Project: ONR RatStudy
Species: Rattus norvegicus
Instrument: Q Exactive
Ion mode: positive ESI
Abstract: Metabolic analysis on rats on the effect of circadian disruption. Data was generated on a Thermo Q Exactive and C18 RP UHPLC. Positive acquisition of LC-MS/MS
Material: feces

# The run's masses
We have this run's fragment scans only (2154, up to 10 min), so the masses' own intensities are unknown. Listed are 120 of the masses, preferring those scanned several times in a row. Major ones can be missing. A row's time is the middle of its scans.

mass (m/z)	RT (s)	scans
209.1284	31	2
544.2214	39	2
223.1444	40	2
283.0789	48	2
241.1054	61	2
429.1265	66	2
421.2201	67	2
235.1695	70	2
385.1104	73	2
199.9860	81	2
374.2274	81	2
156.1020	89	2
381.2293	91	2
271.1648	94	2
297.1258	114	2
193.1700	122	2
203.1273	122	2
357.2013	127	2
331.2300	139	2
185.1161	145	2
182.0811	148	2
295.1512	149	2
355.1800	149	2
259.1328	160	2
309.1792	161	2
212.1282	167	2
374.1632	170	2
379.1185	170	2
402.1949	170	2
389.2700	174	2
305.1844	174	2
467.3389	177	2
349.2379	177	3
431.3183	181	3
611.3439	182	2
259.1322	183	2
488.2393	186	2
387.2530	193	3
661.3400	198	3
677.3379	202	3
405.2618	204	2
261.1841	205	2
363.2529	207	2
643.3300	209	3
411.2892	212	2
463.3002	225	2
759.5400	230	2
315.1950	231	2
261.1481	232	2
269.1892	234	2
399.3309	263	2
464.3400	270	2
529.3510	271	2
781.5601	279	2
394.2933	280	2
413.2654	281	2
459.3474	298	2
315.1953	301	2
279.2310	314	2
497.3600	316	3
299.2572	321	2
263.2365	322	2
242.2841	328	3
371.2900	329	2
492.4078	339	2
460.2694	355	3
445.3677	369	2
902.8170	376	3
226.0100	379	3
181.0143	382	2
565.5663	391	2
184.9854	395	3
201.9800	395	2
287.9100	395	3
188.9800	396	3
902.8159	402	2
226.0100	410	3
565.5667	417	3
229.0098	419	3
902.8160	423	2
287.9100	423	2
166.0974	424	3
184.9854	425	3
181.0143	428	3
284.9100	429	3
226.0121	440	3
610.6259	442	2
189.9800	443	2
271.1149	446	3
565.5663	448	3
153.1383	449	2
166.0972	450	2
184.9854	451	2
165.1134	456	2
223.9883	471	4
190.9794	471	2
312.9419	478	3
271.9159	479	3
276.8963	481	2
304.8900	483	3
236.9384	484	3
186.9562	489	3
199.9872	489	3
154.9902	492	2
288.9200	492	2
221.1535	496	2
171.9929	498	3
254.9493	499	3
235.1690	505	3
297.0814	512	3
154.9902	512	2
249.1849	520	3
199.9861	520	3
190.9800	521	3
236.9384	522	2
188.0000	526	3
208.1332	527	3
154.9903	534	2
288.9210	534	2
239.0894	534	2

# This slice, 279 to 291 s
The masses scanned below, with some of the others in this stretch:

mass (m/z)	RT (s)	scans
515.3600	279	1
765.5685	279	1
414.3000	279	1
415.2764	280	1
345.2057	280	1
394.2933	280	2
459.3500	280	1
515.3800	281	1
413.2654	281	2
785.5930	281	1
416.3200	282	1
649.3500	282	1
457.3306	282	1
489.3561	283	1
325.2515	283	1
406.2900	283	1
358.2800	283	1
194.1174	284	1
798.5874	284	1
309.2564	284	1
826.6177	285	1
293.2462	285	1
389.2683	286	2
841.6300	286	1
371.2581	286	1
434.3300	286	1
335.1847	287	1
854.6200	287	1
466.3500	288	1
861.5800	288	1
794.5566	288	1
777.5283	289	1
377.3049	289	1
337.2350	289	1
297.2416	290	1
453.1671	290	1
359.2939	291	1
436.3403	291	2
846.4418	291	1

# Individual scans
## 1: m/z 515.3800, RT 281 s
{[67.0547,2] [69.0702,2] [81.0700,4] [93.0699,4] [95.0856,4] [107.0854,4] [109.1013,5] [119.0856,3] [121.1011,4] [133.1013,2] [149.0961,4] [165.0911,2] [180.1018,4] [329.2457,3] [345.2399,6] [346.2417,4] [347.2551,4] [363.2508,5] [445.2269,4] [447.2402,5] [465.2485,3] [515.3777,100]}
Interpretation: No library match. No formula scored well. Low-mass fragments fit 109.1013 C8H13+, 107.0854 C8H11+, 95.0856 C7H11+, 93.0699 C7H9+, 81.0700 C6H9+.

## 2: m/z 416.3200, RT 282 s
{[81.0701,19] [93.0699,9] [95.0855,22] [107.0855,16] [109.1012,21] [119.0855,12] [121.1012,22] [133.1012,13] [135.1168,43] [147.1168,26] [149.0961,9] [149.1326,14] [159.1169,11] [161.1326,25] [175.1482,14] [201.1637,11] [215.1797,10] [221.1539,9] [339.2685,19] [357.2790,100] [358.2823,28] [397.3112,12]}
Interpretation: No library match. No formula scored well. Low-mass fragments fit 161.1326 C12H17+, 147.1168 C11H15+, 135.1168 C10H15+, 109.1012 C8H13+, 95.0855 C7H11+.

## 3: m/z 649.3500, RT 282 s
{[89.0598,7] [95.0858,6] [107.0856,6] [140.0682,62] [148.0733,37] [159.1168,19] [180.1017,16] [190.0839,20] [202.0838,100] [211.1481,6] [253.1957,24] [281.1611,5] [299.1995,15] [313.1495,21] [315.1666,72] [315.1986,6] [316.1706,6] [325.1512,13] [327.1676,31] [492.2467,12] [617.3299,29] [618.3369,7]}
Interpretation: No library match. No formula scored well. Low-mass fragments fit 159.1168 C12H15+, 107.0856 C8H11+, 95.0858 C7H11+, 89.0598 C4H9O2+.

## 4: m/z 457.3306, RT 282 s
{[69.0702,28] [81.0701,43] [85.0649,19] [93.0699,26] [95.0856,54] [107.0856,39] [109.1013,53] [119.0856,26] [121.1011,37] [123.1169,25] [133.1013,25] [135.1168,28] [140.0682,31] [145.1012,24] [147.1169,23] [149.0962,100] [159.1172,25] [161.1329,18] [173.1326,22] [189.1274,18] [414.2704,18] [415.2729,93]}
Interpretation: Best ion formula, uncertain: C29H45O4+. May be an in-source fragment. (p = 0.68)

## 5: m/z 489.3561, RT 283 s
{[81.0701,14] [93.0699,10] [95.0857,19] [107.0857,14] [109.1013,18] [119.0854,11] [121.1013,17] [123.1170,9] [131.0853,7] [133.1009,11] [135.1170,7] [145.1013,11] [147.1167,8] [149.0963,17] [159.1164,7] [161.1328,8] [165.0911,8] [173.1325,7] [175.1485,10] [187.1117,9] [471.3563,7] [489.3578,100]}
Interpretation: Composition C30H49O5+; not identified further. (p = 1.00) Likely class: Prenol lipids.

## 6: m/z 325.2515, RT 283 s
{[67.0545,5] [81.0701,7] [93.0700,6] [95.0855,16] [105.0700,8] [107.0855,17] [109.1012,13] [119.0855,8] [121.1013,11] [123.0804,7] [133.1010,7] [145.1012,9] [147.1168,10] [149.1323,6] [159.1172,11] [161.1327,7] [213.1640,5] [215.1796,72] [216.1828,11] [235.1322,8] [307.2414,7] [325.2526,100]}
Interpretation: Assigned ions: 215.1796 C16H23+, 109.1012 C8H13+, 107.0855 C8H11+, 95.0855 C7H11+. Composition C23H33O+; not identified further. (p = 0.99)

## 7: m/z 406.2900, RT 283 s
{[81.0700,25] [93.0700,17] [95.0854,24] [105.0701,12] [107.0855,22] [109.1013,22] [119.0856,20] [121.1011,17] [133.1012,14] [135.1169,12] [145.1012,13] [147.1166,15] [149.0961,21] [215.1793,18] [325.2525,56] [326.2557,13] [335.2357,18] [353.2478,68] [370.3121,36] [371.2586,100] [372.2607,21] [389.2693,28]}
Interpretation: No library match. No formula scored well. Precursor loses HCl to 370.3121. Low-mass fragments fit 119.0856 C9H11+, 109.1013 C8H13+, 107.0855 C8H11+, 95.0854 C7H11+, 81.0700 C6H9+.

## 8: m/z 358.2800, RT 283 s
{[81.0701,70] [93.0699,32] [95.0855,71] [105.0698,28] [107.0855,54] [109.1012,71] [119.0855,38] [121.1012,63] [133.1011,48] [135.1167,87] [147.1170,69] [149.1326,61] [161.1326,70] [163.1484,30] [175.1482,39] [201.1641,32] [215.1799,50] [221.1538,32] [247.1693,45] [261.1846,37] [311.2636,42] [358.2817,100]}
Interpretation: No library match. No formula scored well. Low-mass fragments fit 147.1170 C11H15+, 135.1167 C10H15+, 109.1012 C8H13+, 95.0855 C7H11+, 81.0701 C6H9+.

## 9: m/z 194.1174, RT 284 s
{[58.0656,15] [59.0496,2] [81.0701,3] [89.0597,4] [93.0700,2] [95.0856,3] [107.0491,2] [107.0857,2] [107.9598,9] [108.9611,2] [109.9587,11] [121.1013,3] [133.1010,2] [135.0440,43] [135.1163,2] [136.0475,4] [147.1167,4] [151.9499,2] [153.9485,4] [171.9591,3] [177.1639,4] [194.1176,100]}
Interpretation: Peaks explained: 135.0440 C8H7O2+, 95.0856 C7H11+, 81.0701 C6H9+, 58.0656 C3H8N+. Ion C11H16NO2+, likely [M+H]+ of C11H15NO2; structure open. (p = 0.88)

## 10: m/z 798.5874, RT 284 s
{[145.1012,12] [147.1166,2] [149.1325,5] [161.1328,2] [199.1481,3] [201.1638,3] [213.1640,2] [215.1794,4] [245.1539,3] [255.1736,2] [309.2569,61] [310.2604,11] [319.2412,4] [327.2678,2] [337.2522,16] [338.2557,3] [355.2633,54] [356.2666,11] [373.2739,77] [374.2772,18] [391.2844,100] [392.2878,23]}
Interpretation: [2M+NH4]+ of C24H38O4; probably 12-Ketolithocholic acid, CC(CCC(=O)O)C1CCC2C3CCC4CC(O)CCC4(C)C3CC(=O)C12C or a near isomer. (p = 0.78) Likely class: Steroids and steroid derivatives. This ion alone may not settle the call.

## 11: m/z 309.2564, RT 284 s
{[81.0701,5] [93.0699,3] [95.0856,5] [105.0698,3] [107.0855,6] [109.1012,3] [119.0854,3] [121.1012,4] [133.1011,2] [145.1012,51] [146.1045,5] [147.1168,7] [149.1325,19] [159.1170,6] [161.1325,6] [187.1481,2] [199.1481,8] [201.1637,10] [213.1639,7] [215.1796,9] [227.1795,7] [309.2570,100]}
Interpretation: Composition C23H33+; not identified further. May be an in-source fragment. (p = 0.93)

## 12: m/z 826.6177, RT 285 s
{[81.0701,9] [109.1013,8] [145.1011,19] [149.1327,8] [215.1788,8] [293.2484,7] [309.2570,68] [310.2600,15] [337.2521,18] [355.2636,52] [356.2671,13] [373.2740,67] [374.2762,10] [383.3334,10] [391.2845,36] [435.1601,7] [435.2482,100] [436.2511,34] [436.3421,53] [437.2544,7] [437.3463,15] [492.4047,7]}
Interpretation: Composition C50H84NO8+; not identified further. This ion alone may not settle the call. (p = 0.95)

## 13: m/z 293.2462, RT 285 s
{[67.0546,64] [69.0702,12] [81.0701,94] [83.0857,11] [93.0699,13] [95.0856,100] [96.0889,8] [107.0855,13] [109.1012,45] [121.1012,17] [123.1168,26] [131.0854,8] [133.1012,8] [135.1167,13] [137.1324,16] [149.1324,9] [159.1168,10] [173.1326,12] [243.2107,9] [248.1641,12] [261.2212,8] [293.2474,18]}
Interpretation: Tentatively the lipid FA 18:3 methyl ester (C19H32O2, [M+H]+). (p = 0.84)

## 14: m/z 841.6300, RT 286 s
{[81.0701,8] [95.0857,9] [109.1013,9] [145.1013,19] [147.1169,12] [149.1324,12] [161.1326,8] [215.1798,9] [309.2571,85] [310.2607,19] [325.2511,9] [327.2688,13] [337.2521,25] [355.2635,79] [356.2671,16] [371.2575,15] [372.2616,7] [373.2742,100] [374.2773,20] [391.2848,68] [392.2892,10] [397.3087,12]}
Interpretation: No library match. No formula scored well. Low-mass fragments fit 149.1324 C11H17+, 147.1169 C11H15+, 145.1013 C11H13+, 109.1013 C8H13+, 95.0857 C7H11+.

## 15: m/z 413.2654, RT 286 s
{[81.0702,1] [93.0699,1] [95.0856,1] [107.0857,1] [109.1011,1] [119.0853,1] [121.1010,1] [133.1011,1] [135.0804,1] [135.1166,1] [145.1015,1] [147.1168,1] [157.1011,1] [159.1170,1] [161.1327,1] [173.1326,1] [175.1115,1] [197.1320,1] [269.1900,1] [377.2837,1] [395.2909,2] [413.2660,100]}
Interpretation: Elutes with scan 10, and the two masses fit one molecule, C24H38O4, as [2M+NH4]+ there and [M+Na]+ here. The ion is then C24H38NaO4+.
Possible structures for C24H38O4 [M+Na]+ (probability):
  CC(CCC(=O)O)C1CCC2C3CC(=O)C4CC(O)CCC4(C)C3CCC12C: 0.09
  3a,7k-chenodeoxy-cholic-acid, CC(CCC(=O)O)C1CCC2C3C(=O)CC4CC(O)CCC4(C)C3CCC12C: 0.08
  something else: 0.83

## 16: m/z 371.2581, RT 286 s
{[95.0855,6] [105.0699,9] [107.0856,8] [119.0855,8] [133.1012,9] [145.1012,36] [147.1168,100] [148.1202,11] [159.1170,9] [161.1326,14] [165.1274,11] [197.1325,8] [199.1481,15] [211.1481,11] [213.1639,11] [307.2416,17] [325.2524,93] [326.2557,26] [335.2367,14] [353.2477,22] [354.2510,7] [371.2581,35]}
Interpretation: Fragments: 325.2524 C23H33O+, 147.1168 C11H15+. Composition C24H35O3+; not identified further. (p = 1.00) Likely class: Steroids and steroid derivatives.

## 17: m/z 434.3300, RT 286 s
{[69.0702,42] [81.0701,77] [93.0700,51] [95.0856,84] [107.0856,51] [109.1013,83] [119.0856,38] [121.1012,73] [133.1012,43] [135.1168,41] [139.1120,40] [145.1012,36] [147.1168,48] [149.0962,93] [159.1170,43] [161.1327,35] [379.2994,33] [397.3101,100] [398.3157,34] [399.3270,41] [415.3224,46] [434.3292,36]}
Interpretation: Best ion formula, uncertain: C26H44NO4+. (p = 0.78)

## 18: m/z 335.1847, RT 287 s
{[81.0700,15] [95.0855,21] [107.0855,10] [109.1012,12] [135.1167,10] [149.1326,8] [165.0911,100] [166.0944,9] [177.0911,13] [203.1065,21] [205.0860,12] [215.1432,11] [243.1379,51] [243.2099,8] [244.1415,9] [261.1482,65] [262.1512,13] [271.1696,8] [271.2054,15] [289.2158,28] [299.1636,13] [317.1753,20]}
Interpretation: Composition C19H27O5+; not identified further. (p = 0.99) Likely class: Benzopyrans.

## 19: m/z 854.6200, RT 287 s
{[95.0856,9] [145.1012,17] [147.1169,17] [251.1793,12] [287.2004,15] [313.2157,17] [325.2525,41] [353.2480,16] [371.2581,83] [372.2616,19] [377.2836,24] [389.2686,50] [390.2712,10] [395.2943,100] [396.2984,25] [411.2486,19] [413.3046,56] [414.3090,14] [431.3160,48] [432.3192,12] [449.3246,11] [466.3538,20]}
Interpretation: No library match. No formula scored well. Low-mass fragments fit 147.1169 C11H15+, 145.1012 C11H13+, 95.0856 C7H11+.

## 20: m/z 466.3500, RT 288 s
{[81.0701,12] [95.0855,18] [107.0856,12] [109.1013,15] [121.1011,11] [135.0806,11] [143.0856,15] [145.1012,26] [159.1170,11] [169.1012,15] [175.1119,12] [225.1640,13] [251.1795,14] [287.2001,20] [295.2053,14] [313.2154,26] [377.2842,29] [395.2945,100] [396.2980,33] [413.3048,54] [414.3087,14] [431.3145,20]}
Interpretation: Composition C27H48NO5+; not identified further. (p = 1.00) Likely class: Steroids and steroid derivatives.

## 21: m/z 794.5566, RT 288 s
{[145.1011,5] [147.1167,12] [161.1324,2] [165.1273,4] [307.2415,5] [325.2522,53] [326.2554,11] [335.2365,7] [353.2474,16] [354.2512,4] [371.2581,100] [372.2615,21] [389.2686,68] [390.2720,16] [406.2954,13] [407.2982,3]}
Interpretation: Tentatively 3,12-Diketocholanic acid, CC(CCC(=O)O)C1CCC2C3CCC4CC(=O)CCC4(C)C3CC(=O)C12C (C24H36O4, [2M+NH4]+). (p = 0.58) Likely class: Steroids and steroid derivatives. This ion alone may not settle the call.

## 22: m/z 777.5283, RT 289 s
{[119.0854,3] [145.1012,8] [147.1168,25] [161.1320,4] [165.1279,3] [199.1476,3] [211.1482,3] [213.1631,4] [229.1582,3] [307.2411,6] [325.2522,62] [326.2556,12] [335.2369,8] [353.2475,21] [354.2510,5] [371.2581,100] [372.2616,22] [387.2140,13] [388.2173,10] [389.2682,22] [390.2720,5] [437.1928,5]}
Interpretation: Comes out with scan 21, and together they fit one molecule, C24H36O4, as [2M+NH4]+ there and [2M+H]+ here. The ion is then C48H73O8+.

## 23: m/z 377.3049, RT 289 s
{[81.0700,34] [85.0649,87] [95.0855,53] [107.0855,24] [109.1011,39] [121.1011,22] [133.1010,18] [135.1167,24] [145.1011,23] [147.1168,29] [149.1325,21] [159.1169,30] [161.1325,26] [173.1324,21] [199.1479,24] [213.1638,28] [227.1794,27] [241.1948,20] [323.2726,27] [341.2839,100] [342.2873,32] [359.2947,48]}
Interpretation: Composition C24H41O3+; not identified further. (p = 1.00) Likely class: Steroids and steroid derivatives.

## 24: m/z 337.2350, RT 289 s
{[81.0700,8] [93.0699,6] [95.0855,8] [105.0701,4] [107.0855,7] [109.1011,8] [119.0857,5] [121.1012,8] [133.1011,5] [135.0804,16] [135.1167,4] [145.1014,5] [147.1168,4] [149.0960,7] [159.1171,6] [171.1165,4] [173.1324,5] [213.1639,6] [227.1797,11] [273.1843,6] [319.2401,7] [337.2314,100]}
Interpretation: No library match. No formula scored well. Low-mass fragments fit 109.1011 C8H13+, 107.0855 C8H11+, 95.0855 C7H11+, 93.0699 C7H9+, 81.0700 C6H9+.

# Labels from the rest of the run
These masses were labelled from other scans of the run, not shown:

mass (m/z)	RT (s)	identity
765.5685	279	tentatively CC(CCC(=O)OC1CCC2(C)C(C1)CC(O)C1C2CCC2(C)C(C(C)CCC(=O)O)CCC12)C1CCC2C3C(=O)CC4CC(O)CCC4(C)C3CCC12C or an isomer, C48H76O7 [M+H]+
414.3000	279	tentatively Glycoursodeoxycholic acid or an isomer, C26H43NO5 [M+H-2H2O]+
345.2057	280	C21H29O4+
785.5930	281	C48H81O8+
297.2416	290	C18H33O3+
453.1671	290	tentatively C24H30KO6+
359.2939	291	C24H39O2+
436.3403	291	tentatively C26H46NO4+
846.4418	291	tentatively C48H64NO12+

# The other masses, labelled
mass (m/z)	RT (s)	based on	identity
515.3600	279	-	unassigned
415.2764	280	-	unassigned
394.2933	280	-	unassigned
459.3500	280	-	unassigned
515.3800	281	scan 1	unassigned
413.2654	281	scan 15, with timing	probably [M+Na]+ of the molecule that gives 798.5874 (likely 12-Ketolithocholic acid or an isomer)
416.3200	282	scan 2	unassigned
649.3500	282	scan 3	unassigned
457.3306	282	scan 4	tentatively C29H45O4+
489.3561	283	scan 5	C30H49O5+
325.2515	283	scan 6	C23H33O+
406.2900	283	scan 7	unassigned
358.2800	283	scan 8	unassigned
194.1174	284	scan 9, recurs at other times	probably C11H15NO2 [M+H]+ (perhaps background, or a peak's tail)
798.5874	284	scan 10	likely 12-Ketolithocholic acid or an isomer, C24H38O4 [2M+NH4]+
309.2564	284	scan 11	probably C23H33+
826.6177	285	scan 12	probably C50H84NO8+
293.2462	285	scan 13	tentatively FA 18:3 methyl ester, C19H32O2 [M+H]+
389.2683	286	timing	probably [M+H]+ of the molecule that gives 794.5566 (tentatively 3,12-Diketocholanic acid)
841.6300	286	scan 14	unassigned
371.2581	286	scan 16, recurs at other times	C24H35O3+ (perhaps background, or a peak's tail)
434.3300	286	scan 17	tentatively C26H44NO4+
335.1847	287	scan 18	C19H27O5+
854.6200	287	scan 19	unassigned
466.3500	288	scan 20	C27H48NO5+
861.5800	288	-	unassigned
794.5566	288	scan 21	tentatively 3,12-Diketocholanic acid, C24H36O4 [2M+NH4]+
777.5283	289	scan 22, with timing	probably [2M+H]+ of the molecule that gives 794.5566 (tentatively 3,12-Diketocholanic acid)
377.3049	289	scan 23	C24H41O3+
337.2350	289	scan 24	unassigned

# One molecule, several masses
- At 284 s, 2 masses probably come from one molecule, likely 12-Ketolithocholic acid or an isomer (C24H38O4): 798.5874 [2M+NH4]+ and 413.2654 [M+Na]+.
- At 288 s, 3 masses probably come from one molecule, tentatively 3,12-Diketocholanic acid (C24H36O4): 794.5566 [2M+NH4]+, 389.2683 [M+H]+ and 777.5283 [2M+H]+.